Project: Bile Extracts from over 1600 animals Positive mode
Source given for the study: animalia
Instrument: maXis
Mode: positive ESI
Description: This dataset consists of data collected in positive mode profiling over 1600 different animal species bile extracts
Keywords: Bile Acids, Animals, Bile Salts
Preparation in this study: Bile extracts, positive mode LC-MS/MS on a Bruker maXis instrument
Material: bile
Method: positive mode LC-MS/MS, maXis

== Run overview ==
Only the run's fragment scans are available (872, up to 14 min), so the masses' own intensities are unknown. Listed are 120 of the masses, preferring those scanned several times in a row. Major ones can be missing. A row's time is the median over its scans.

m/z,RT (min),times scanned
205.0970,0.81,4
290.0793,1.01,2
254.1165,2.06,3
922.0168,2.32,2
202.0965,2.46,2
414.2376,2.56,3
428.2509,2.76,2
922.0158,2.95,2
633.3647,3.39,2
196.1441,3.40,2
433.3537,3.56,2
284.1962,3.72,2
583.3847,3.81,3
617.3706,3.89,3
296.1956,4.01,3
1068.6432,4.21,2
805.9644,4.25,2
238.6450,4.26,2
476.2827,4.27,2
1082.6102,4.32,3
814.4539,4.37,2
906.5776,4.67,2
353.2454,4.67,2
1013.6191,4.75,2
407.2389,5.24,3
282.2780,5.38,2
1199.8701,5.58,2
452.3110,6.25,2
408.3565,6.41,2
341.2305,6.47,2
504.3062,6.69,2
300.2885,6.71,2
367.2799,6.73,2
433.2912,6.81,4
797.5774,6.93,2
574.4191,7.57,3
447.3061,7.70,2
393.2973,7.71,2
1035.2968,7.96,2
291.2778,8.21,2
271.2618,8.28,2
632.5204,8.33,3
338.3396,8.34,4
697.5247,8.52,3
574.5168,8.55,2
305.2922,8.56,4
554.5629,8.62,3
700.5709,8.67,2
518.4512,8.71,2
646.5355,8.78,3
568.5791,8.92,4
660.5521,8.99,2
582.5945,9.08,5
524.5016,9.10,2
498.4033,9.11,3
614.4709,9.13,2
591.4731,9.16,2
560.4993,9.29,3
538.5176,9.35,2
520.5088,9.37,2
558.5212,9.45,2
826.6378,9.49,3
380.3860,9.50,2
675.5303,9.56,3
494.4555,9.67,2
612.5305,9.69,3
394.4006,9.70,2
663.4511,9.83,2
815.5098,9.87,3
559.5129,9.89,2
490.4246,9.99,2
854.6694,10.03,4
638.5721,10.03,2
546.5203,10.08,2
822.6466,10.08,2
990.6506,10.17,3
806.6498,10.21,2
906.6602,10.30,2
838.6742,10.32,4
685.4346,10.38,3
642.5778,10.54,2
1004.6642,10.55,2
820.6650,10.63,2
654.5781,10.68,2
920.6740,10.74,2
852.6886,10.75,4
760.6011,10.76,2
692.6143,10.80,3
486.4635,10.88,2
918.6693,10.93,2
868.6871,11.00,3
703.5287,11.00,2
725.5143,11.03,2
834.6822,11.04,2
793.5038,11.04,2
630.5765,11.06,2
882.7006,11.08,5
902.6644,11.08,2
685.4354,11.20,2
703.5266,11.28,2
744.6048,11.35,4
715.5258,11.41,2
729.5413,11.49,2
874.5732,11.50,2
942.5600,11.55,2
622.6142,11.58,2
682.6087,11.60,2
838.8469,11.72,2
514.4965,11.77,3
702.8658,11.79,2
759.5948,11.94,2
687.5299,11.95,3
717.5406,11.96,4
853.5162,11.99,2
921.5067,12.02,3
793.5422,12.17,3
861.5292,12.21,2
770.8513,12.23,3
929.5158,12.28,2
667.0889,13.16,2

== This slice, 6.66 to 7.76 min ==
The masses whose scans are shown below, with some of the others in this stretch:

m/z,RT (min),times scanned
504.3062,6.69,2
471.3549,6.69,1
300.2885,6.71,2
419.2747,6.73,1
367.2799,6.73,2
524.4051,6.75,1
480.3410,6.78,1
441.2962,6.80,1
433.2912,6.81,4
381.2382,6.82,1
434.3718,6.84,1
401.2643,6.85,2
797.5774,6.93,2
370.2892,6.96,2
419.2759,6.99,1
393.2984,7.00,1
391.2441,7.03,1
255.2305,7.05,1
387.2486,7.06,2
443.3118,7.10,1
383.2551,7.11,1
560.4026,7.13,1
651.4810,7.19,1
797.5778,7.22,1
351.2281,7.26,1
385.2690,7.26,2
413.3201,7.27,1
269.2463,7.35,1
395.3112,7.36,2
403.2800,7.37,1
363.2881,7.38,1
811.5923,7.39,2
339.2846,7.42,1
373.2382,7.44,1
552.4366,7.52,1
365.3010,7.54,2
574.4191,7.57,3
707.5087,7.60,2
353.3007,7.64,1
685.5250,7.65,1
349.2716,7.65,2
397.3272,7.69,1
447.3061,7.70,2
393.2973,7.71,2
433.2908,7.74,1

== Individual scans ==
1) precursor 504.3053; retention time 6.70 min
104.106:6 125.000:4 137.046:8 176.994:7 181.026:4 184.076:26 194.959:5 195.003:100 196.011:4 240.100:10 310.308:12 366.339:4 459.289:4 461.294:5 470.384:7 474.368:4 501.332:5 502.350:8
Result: Tentative composition C23H48NNaO7P+. This ion alone may not settle the call.
Annotated peaks:
310.308 C20H40NO+ (C3H8NaO6P lost)
195.003 C3H9NaO6P+
184.076 C12H10NO+
104.106 C5H14NO+

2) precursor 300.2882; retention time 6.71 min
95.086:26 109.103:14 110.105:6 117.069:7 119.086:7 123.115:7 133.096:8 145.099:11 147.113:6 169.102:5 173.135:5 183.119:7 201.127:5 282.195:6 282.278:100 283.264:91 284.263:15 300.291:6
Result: C18H38NO2+; most likely C18H37NO2 as [M+H]+. No structure assigned. This scan alone may not settle the call.
Annotated peaks:
283.264 C18H35O2+ (NH3 lost)
282.278 C18H36NO+ (H2O lost)
123.115 C9H15+
119.086 C9H11+
95.086 C7H11+

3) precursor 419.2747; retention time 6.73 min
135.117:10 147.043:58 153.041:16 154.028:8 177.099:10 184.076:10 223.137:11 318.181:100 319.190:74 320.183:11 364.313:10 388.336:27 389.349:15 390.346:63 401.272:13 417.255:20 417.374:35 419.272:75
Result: Low-mass fragments fit 135.117 C10H15+.

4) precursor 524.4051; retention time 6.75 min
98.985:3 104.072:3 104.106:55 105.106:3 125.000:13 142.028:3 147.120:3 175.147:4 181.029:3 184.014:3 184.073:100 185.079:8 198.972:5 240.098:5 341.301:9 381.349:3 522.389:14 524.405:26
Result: Tentatively the lipid LPC O-19:0 (C27H58NO6P, [M+H]+).
Annotated peaks:
524.405 precursor
341.301 C21H41O3+
240.098 C8H19NO5P+
184.073 C5H15NO4P+
175.147 C13H19+
125.000 C2H6O4P+
104.106 C5H14NO+

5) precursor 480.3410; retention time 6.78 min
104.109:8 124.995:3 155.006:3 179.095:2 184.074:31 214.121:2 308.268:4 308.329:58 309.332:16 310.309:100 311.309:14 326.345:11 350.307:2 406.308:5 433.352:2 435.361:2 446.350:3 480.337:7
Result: Tentative composition C24H51NO6P+. Likely class: Glycerophospholipids.
Annotated peaks:
406.308 C21H45NO4P+ (C3H6O2 lost)
310.309 C20H40NO+ (C4H11O5P lost)
308.329 C21H42N+ (C3H9O6P lost)

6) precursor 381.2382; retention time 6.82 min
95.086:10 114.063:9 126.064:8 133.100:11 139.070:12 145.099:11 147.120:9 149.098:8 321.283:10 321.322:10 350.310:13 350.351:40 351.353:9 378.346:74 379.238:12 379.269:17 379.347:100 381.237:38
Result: Tentative composition C23H34NaO3+. Much of the strong signal is not assigned to this ion.

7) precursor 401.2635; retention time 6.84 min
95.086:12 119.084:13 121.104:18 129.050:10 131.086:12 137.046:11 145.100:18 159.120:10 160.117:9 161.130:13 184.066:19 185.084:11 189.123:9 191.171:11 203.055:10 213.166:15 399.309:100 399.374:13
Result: Tentative composition C23H38NaO4+. This scan alone may not settle the call.

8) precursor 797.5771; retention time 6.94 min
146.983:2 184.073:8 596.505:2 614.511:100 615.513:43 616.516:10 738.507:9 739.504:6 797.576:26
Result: Tentative composition C42H83N2NaO8P+.
Annotated peaks:
797.576 precursor
738.507 C39H74NNaO8P+ (C3H9N lost)

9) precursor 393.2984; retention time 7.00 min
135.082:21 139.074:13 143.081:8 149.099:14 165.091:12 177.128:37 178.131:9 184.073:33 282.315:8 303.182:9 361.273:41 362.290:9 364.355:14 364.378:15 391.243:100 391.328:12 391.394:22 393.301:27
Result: Neutral losses: CH4O to 361.273. Low-mass fragments fit 143.081 C6H11N2O2+.

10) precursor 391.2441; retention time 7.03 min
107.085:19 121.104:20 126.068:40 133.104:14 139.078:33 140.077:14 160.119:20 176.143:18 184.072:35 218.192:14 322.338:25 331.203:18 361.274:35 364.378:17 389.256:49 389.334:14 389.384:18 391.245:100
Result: Low-mass fragments fit 107.085 C8H11+.

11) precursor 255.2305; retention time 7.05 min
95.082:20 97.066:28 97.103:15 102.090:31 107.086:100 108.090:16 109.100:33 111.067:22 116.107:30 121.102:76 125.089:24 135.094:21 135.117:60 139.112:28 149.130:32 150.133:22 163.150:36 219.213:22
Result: The ion is C16H31O2+. This scan alone may not settle the call.

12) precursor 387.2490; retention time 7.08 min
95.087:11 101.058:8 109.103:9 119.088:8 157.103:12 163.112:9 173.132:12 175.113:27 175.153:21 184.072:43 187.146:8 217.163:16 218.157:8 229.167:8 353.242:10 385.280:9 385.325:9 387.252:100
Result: Low-mass fragments fit 173.132 C13H17+, 163.112 C11H15O+.

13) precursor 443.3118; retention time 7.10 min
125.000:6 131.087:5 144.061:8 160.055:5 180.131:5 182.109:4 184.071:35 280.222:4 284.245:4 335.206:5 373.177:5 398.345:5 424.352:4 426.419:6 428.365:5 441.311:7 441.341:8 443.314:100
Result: Unknown.

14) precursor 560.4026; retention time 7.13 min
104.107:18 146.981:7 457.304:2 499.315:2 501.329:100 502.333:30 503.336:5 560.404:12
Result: Likely the lipid LPC O-20:0 (C28H60NO6P, [M+Na]+).
Annotated peaks:
560.404 precursor
501.329 C25H51NaO6P+ (C3H9N lost)
146.981 C2H5NaO4P+
104.107 C5H14NO+

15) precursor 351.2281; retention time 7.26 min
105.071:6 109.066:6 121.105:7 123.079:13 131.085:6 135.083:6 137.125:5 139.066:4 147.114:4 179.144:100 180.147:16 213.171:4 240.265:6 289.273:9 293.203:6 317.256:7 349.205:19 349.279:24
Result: Low-mass fragments fit 131.085 C10H11+, 109.066 C7H9O+.

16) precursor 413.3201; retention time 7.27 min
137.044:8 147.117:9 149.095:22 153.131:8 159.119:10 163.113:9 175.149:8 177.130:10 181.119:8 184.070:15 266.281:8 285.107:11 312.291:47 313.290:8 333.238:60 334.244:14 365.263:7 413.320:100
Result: Low-mass fragments fit 147.117 C11H15+.

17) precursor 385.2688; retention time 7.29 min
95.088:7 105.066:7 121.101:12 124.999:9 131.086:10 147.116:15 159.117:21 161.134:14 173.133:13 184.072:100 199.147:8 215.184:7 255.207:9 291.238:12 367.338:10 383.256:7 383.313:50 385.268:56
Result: Low-mass fragments fit 173.133 C13H17+, 159.117 C12H15+, 131.086 C10H11+, 121.101 C9H13+.

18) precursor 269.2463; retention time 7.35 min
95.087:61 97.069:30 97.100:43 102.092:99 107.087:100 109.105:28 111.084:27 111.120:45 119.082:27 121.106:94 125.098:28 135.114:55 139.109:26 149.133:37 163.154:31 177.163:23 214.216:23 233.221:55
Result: The ion is C17H33O2+. Much of the strong signal is not assigned to this ion.

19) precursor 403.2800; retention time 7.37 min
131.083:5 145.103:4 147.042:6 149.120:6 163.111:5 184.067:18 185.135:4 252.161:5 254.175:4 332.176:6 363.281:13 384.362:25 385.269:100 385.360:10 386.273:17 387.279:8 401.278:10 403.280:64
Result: Tentative composition C23H40NaO4+. This scan alone may not settle the call.
Annotated peaks:
403.280 precursor
385.269 C23H38NaO3+ (H2O lost)
163.111 C11H15O+
147.042 C7H8NaO2+

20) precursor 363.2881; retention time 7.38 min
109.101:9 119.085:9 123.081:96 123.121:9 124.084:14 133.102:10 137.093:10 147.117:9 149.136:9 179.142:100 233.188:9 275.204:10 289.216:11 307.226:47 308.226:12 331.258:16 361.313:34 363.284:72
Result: Formula candidates: C23H39O3+ 0.68. Under C23H39O3+: fragments: 307.226 C19H31O3+, 289.216 C19H29O2+, 233.188 C16H25O+, 179.142 C12H19O+, 147.117 C11H15+, 133.102 C10H13+, 123.081 C8H11O+, 119.085 C9H11+, 109.101 C8H13+. Neutral losses: C4H8 to 307.226.

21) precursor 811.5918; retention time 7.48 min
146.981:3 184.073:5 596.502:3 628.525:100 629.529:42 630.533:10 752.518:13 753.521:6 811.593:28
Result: Tentatively the lipid SM 38:2;O4 (C43H85N2O8P, [M+Na]+).
Annotated peaks:
811.593 precursor
752.518 C40H76NNaO8P+ (C3H9N lost)

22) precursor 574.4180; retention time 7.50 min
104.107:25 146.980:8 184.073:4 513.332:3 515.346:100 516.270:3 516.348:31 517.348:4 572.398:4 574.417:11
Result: Likely the lipid LPC O-21:0 (C29H62NO6P, [M+Na]+).
Annotated peaks:
574.417 precursor
515.346 C26H53NaO6P+ (C3H9N lost)
146.980 C2H5NaO4P+
104.107 C5H14NO+

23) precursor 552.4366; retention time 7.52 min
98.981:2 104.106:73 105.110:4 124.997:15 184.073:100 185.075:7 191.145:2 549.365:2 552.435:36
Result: Comes out with scan 22, and the two masses fit one molecule, C29H62NO6P, as [M+Na]+ there and [M+H]+ here. Tentatively the lipid LPC O-21:0 (C29H62NO6P, [M+H]+).
Annotated peaks:
552.435 precursor
184.073 C5H15NO4P+
104.106 C5H14NO+

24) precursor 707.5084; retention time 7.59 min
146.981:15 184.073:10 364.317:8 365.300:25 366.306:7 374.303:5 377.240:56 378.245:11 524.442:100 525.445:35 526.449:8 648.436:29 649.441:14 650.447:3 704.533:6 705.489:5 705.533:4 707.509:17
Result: Likely the lipid SM 33:3;O2 (C38H73N2O6P, [M+Na]+).
Annotated peaks:
707.509 precursor
648.436 C35H64NNaO6P+ (C3H9N lost)
364.317 C21H43NNaO2+
146.981 C2H5NaO4P+

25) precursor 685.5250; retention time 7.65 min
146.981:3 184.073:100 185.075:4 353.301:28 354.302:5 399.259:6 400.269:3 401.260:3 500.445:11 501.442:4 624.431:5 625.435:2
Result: Comes out with scan 24, and the two masses fit one molecule, C38H73N2O6P, as [M+Na]+ there and [M+H]+ here. So this ion is probably C38H74N2O6P+.
Annotated peaks:
500.445 C33H58NO2+
399.259 C17H40N2O6P+
184.073 C5H15NO4P+

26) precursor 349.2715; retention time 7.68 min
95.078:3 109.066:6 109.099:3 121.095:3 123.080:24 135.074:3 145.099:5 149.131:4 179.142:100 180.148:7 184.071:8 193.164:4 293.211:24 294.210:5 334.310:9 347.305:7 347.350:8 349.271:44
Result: Tentative composition C22H37O3+.
Chance of each structure for C22H36O3 [M+H]+:
CCCC=Cc1oc(CCCCCCCCCCC(=O)O)c(C)c1C 0.10
12,15-Epoxy-13,14-dimethyleicosa-10,12,14-trienoic acid, CCCCCc1oc(C=CCCCCCCCCC(=O)O)c(C)c1C 0.08
none of these 0.82
Annotated peaks:
349.271 precursor
293.211 C18H29O3+ (C4H8 lost)
179.142 C12H19O+ (C10H18O2 lost)
123.080 C8H11O+

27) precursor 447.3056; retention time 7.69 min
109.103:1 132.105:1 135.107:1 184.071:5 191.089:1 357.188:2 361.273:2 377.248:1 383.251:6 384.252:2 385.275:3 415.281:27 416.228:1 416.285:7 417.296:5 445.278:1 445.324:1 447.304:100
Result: Neutral losses: CH2O to 417.296, CH4O to 415.281.

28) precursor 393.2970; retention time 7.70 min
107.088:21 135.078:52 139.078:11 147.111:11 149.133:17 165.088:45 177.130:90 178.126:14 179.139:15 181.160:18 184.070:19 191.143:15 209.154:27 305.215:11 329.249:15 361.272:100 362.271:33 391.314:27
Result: Tentative composition C24H41O4+. This scan alone may not settle the call. Much of the strong signal is not assigned to this ion.

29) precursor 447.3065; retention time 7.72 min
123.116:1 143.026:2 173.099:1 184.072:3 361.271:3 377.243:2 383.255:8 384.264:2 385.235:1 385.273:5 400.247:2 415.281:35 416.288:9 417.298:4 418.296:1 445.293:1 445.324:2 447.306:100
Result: Neutral losses: CH2O to 417.298, CH4O to 415.281.

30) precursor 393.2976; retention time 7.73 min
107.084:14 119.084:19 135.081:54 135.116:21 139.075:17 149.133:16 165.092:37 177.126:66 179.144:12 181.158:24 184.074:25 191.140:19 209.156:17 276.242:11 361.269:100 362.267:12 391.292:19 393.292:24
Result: Tentative composition C24H41O4+. This scan alone may not settle the call.

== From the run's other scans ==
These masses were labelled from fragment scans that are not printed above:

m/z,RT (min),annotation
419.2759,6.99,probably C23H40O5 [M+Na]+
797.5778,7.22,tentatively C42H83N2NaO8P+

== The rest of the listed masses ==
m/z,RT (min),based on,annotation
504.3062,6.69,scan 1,tentatively C23H48NNaO7P+
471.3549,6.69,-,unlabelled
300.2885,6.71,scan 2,probably C18H37NO2 [M+H]+
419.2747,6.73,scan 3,unlabelled
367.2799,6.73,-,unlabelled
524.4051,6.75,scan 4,"tentatively LPC O-19:0, C27H58NO6P [M+H]+"
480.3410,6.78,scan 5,tentatively C24H51NO6P+
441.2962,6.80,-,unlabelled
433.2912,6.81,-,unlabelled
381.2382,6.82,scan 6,tentatively C23H34NaO3+ (the spectrum may be mixed)
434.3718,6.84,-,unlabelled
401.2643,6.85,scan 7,tentatively C23H38NaO4+
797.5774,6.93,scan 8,tentatively C42H83N2NaO8P+
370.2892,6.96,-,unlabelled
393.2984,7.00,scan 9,unlabelled
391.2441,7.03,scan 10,unlabelled
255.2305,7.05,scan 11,probably C16H31O2+
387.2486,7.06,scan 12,unlabelled
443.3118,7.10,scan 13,unlabelled
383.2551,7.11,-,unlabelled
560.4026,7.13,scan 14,"likely LPC O-20:0, C28H60NO6P [M+Na]+"
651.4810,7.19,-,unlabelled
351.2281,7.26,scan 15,unlabelled
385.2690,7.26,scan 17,unlabelled
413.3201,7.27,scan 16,unlabelled
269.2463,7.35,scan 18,probably C17H33O2+ (the spectrum may be mixed)
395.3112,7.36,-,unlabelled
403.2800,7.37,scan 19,tentatively C23H40NaO4+
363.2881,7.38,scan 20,unlabelled
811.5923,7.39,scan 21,"tentatively SM 38:2;O4, C43H85N2O8P [M+Na]+"
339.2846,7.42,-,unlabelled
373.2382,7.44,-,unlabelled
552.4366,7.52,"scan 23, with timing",probably [M+H]+ of the molecule that gives 574.4191 (likely LPC O-21:0)
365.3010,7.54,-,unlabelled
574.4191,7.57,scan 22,"likely LPC O-21:0, C29H62NO6P [M+Na]+"
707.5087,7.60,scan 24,"likely SM 33:3;O2, C38H73N2O6P [M+Na]+"
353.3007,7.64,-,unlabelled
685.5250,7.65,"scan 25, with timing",probably [M+H]+ of the molecule that gives 707.5087 (likely SM 33:3;O2)
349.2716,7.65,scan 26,tentatively C22H37O3+
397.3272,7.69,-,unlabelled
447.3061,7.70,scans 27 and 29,unlabelled
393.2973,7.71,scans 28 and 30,tentatively C24H41O4+ (the spectrum may be mixed)
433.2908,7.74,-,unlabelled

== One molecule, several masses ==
- At 7.57 min, 2 masses probably come from one molecule, likely LPC O-21:0 (C29H62NO6P): 574.4191 [M+Na]+ and 552.4366 [M+H]+.
- At 7.60 min, 2 masses probably come from one molecule, likely SM 33:3;O2 (C38H73N2O6P): 707.5087 [M+Na]+ and 685.5250 [M+H]+.